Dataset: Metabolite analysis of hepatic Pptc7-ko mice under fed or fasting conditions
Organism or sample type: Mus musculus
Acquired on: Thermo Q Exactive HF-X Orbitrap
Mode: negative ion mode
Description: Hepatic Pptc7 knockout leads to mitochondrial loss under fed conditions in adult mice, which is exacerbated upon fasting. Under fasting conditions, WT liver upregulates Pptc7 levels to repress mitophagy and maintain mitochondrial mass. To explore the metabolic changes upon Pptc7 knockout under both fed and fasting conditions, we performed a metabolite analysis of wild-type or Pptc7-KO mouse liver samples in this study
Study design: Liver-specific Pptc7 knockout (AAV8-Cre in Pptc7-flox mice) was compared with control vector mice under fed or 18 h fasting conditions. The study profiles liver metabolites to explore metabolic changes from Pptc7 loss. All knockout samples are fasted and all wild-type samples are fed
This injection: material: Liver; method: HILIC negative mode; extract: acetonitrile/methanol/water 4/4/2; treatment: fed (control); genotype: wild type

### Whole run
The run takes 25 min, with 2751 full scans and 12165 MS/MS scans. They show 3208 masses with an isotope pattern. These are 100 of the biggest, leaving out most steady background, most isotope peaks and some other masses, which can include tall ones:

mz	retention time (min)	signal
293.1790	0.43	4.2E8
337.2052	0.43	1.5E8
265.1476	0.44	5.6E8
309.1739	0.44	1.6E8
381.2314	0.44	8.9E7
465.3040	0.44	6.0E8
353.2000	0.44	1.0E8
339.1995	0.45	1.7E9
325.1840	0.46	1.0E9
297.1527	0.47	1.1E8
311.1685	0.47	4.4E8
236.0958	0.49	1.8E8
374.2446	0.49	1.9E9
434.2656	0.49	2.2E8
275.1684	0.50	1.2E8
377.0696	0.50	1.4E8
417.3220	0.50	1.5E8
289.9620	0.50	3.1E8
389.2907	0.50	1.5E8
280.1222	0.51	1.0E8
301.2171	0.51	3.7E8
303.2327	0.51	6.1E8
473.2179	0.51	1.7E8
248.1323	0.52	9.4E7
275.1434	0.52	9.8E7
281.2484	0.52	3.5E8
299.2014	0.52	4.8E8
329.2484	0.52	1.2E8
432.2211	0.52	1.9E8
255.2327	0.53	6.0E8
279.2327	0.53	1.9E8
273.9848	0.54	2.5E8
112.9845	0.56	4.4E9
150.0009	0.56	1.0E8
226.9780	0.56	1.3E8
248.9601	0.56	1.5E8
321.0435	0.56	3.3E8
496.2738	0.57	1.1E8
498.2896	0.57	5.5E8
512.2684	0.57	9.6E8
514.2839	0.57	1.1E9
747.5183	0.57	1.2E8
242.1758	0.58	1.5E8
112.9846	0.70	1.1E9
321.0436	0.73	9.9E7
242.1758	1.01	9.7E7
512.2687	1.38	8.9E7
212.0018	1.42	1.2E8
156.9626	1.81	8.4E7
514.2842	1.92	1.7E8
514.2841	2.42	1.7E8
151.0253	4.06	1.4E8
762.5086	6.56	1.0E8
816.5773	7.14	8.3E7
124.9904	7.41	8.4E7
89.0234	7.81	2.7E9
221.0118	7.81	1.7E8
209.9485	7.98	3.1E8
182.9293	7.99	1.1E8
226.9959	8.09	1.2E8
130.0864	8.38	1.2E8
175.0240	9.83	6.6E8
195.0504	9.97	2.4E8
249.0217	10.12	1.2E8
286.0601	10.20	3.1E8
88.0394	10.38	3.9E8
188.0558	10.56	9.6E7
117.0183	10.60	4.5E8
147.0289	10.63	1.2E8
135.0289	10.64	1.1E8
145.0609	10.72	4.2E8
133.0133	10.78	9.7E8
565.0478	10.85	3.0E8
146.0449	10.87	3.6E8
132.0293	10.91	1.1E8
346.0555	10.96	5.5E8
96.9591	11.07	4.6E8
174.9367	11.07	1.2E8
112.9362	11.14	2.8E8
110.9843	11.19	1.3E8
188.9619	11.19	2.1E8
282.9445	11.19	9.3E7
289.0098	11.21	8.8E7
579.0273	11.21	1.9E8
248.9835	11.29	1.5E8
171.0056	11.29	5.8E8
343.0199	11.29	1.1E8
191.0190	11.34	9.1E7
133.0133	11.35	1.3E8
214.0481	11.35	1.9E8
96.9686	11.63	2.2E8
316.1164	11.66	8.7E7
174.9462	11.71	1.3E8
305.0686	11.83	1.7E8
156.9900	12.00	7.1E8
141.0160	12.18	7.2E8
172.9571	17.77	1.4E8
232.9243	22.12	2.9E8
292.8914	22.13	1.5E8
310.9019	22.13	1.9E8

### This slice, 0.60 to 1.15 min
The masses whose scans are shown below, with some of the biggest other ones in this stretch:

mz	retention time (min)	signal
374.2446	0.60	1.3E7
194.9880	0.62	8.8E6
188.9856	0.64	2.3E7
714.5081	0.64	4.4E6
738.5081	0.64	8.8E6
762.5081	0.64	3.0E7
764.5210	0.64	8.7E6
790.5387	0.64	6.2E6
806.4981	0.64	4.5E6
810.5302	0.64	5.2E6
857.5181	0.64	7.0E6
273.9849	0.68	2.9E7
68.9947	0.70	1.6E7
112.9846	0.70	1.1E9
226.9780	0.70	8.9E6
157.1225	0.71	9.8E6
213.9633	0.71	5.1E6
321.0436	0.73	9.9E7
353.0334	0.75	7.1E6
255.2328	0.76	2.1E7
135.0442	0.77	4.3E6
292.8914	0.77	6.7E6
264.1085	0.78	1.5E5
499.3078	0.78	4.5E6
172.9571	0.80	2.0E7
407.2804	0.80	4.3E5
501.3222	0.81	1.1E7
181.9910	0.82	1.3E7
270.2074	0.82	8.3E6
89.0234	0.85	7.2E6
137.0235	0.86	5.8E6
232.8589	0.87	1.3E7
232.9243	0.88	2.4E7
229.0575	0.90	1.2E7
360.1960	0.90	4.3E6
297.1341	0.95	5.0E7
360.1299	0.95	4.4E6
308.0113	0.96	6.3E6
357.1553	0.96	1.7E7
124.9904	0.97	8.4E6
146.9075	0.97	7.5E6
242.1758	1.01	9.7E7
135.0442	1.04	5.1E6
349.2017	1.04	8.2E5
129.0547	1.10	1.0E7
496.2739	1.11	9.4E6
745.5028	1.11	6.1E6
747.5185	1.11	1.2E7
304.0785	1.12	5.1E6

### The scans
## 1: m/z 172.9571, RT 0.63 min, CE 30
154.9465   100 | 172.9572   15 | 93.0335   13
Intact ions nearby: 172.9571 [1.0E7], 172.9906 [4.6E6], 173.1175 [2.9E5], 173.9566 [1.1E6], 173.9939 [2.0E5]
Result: Reads as inorganic or metal-containing ion. Confidence 0.80.

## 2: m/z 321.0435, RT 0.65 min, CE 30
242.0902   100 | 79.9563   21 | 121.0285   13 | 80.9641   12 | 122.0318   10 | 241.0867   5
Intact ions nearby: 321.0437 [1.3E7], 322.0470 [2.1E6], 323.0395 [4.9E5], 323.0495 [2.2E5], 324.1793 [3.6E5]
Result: Likely formula C15H14O6S ([M-H]-, ion C15H13O6S-). Much of the strong signal is not assigned to this ion.

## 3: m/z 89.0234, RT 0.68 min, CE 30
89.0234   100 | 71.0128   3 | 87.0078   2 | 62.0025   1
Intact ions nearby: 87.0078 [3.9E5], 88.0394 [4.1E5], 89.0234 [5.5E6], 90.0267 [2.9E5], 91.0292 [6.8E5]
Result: Likely formula C3H6O3 ([M-H]-, ion C3H5O3-). Confidence 0.83.
Peak assignments:
- 71.0128 = C3H3O2- (H2O lost)
- 89.0234 = precursor
Chance of each structure for C3H6O3 [M-H]-:
- Dihydroxyacetone, O=C(CO)CO: 0.18
- Lactic acid, CC(O)C(=O)O: 0.07
- 1,1-dihydroxypropan-2-one, CC(=O)C(O)O: 0.05
- Glyceraldehyde, O=CC(O)CO: 0.04
- none of these: 0.66

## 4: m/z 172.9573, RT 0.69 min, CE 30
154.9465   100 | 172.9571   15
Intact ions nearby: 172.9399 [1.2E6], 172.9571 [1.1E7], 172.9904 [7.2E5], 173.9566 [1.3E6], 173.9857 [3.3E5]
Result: Reads as inorganic or metal-containing ion. Confidence 0.80.

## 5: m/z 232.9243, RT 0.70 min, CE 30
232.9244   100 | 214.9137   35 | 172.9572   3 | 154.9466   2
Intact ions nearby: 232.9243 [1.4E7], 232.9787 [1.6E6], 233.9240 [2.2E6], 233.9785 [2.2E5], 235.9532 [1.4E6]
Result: Reads as inorganic or metal-containing ion. Confidence 0.80.

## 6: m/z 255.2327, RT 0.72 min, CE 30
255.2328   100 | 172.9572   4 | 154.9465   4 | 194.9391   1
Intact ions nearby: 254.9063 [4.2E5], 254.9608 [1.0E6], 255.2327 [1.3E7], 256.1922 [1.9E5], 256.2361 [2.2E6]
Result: Best ion formula, uncertain: C16H31O2-. Possibly formed in the source.

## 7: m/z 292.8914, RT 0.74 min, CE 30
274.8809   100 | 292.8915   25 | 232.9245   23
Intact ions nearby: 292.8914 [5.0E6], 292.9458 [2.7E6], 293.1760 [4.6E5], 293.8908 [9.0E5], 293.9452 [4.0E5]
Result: Reads as inorganic or metal-containing ion. Confidence 0.80.

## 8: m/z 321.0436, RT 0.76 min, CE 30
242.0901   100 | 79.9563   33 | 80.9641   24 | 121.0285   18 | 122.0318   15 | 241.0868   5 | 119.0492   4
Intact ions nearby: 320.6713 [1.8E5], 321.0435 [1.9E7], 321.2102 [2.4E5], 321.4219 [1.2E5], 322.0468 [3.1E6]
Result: Likely formula C15H14O6S ([M-H]-, ion C15H13O6S-). Much of the strong signal is not assigned to this ion.

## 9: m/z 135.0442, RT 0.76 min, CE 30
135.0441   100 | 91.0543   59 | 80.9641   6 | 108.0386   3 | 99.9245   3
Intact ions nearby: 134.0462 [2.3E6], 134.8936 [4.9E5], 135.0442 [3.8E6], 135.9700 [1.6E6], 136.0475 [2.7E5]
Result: Best ion formula, uncertain: C8H7O2-. Confidence 0.82.
Peak assignments:
- 91.0543 = C7H7- (CO2 lost)
- 135.0441 = precursor

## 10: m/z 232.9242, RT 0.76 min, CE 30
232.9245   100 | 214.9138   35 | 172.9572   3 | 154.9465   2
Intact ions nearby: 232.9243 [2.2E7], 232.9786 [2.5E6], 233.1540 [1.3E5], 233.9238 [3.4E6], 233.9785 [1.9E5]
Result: Reads as inorganic or metal-containing ion. Confidence 0.80.

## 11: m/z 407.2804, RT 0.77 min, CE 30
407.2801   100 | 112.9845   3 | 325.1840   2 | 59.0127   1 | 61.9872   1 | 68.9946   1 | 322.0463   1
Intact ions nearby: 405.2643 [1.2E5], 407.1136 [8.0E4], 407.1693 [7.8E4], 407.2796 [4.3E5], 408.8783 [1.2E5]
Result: Ion formula C24H39O5-; adduct and structure open. A better scan would help confirm this.

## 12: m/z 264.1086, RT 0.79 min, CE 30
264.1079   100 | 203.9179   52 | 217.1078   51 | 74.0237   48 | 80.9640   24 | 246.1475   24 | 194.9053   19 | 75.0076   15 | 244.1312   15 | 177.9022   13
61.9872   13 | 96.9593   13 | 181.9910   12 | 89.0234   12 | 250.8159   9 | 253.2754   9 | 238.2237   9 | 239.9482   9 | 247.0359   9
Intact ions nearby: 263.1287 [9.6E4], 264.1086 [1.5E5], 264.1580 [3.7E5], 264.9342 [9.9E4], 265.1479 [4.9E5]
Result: Formula: undetermined. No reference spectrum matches. The spectrum may be mixed.

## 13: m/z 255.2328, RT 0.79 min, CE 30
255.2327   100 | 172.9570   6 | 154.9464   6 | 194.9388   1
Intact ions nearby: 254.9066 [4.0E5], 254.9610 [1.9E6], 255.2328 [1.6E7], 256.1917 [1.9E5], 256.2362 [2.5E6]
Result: Likely formula C16H32O2 ([M-H]-, ion C16H31O2-).

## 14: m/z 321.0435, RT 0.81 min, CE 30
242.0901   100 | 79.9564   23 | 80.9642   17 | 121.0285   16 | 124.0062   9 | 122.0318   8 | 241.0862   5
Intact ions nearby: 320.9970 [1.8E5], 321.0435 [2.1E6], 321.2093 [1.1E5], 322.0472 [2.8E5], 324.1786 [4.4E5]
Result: Likely formula C15H14O6S ([M-H]-, ion C15H13O6S-). Much of the strong signal is not assigned to this ion.

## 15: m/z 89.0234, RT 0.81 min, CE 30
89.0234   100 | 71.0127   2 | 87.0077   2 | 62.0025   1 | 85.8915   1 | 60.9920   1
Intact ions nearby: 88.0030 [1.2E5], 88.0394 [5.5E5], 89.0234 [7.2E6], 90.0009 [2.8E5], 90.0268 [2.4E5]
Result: Likely formula C3H6O3 ([M-H]-, ion C3H5O3-). Confidence 0.83.
Peak assignments:
- 60.9920 = CHO3- (C2H4 lost)
- 71.0127 = C3H3O2- (H2O lost)
- 89.0234 = precursor
Chance of each structure for C3H6O3 [M-H]-:
- Dihydroxyacetone, O=C(CO)CO: 0.18
- Lactic acid, CC(O)C(=O)O: 0.07
- 1,1-dihydroxypropan-2-one, CC(=O)C(O)O: 0.05
- Glyceraldehyde, O=CC(O)CO: 0.04
- none of these: 0.66

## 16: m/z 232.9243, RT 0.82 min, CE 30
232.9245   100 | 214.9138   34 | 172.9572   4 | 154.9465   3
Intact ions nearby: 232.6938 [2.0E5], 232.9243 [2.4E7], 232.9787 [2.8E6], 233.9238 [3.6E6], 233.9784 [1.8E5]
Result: Reads as inorganic or metal-containing ion. Confidence 0.80.

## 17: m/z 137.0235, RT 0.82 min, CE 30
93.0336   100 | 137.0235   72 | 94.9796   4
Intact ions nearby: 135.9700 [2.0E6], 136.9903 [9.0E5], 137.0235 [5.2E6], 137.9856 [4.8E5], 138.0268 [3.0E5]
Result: Likely formula C7H6O3 ([M-H]-, ion C7H5O3-). Confidence 0.93. Likely class: Benzene and substituted derivatives.
Peak assignments:
- 93.0336 = C6H5O- (CO2 lost)
- 137.0235 = precursor

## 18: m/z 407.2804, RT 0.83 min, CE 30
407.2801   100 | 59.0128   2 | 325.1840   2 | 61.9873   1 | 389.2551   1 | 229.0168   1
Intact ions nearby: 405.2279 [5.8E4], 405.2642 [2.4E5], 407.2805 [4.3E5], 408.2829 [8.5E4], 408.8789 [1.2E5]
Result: Ion formula C24H39O5-; adduct and structure open. A better scan would help confirm this.

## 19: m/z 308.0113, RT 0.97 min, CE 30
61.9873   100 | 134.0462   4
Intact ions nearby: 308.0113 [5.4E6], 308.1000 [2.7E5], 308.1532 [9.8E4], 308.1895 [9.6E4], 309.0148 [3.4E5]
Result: Reads as inorganic or metal-containing ion. Confidence 0.65.

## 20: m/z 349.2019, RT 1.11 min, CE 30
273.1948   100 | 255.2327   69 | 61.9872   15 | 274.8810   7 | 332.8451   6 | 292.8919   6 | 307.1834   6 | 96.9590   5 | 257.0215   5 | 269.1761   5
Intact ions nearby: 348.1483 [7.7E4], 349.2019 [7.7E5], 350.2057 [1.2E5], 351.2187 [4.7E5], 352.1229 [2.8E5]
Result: Best ion formula, uncertain: C20H29O5-. A better scan would help confirm this. Much of the strong signal is not assigned to this ion.

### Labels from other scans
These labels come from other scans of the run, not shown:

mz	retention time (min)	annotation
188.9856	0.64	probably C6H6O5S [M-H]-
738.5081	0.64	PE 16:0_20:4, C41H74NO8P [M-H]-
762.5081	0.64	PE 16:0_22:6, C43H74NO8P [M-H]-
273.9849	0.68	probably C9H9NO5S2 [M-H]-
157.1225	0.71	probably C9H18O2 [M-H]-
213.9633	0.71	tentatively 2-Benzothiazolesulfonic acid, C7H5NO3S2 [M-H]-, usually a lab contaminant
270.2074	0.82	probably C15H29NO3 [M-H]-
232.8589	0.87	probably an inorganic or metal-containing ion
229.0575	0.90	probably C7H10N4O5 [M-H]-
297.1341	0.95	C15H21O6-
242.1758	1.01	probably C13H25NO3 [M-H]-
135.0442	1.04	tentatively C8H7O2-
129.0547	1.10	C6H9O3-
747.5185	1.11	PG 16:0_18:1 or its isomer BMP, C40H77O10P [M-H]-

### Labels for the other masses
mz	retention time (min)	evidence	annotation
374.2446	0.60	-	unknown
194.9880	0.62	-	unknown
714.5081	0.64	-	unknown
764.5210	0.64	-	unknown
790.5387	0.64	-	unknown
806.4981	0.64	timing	probably [M-H+HCOONa]- of the molecule that gives 738.5081 (PE 16:0_20:4)
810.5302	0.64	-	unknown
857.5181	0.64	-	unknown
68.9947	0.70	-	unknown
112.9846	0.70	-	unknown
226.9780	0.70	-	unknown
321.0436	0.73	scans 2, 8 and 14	probably C15H14O6S [M-H]- (the spectrum may be mixed)
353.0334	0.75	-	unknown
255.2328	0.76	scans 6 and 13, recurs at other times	probably C16H32O2 [M-H]- (perhaps background, or a peak's tail)
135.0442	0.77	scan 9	tentatively C8H7O2-
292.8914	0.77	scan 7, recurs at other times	probably an inorganic or metal-containing ion (perhaps background, or a peak's tail)
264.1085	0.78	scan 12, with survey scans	probably an isotope peak of 262.1115
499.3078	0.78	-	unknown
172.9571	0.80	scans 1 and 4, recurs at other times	probably an inorganic or metal-containing ion (perhaps background, or a peak's tail)
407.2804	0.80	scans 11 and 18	probably C24H39O5-
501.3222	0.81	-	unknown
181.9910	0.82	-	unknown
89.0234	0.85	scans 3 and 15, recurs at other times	probably C3H6O3 [M-H]- (perhaps background, or a peak's tail)
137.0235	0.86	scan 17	probably C7H6O3 [M-H]-
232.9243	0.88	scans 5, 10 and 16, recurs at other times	probably an inorganic or metal-containing ion (perhaps background, or a peak's tail)
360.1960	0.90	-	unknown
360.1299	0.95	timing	probably [M+NO3]- of the molecule that gives 297.1341 (C15H22O6)
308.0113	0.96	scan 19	probably an inorganic or metal-containing ion
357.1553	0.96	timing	probably [M+CH3COO]- of the molecule that gives 297.1341 (C15H22O6)
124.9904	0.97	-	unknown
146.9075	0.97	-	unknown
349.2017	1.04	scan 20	tentatively C20H29O5- (the spectrum may be mixed)
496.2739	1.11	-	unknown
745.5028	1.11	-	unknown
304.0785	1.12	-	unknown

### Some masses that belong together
- At 0.64 min, 2 masses probably come from one molecule, PE 16:0_20:4 (C41H74NO8P): 738.5081 [M-H]- and 806.4981 [M-H+HCOONa]-.
- At 0.95 min, 3 masses probably come from one molecule, C15H22O6: 297.1341 [M-H]-, 357.1553 [M+CH3COO]- and 360.1299 [M+NO3]-.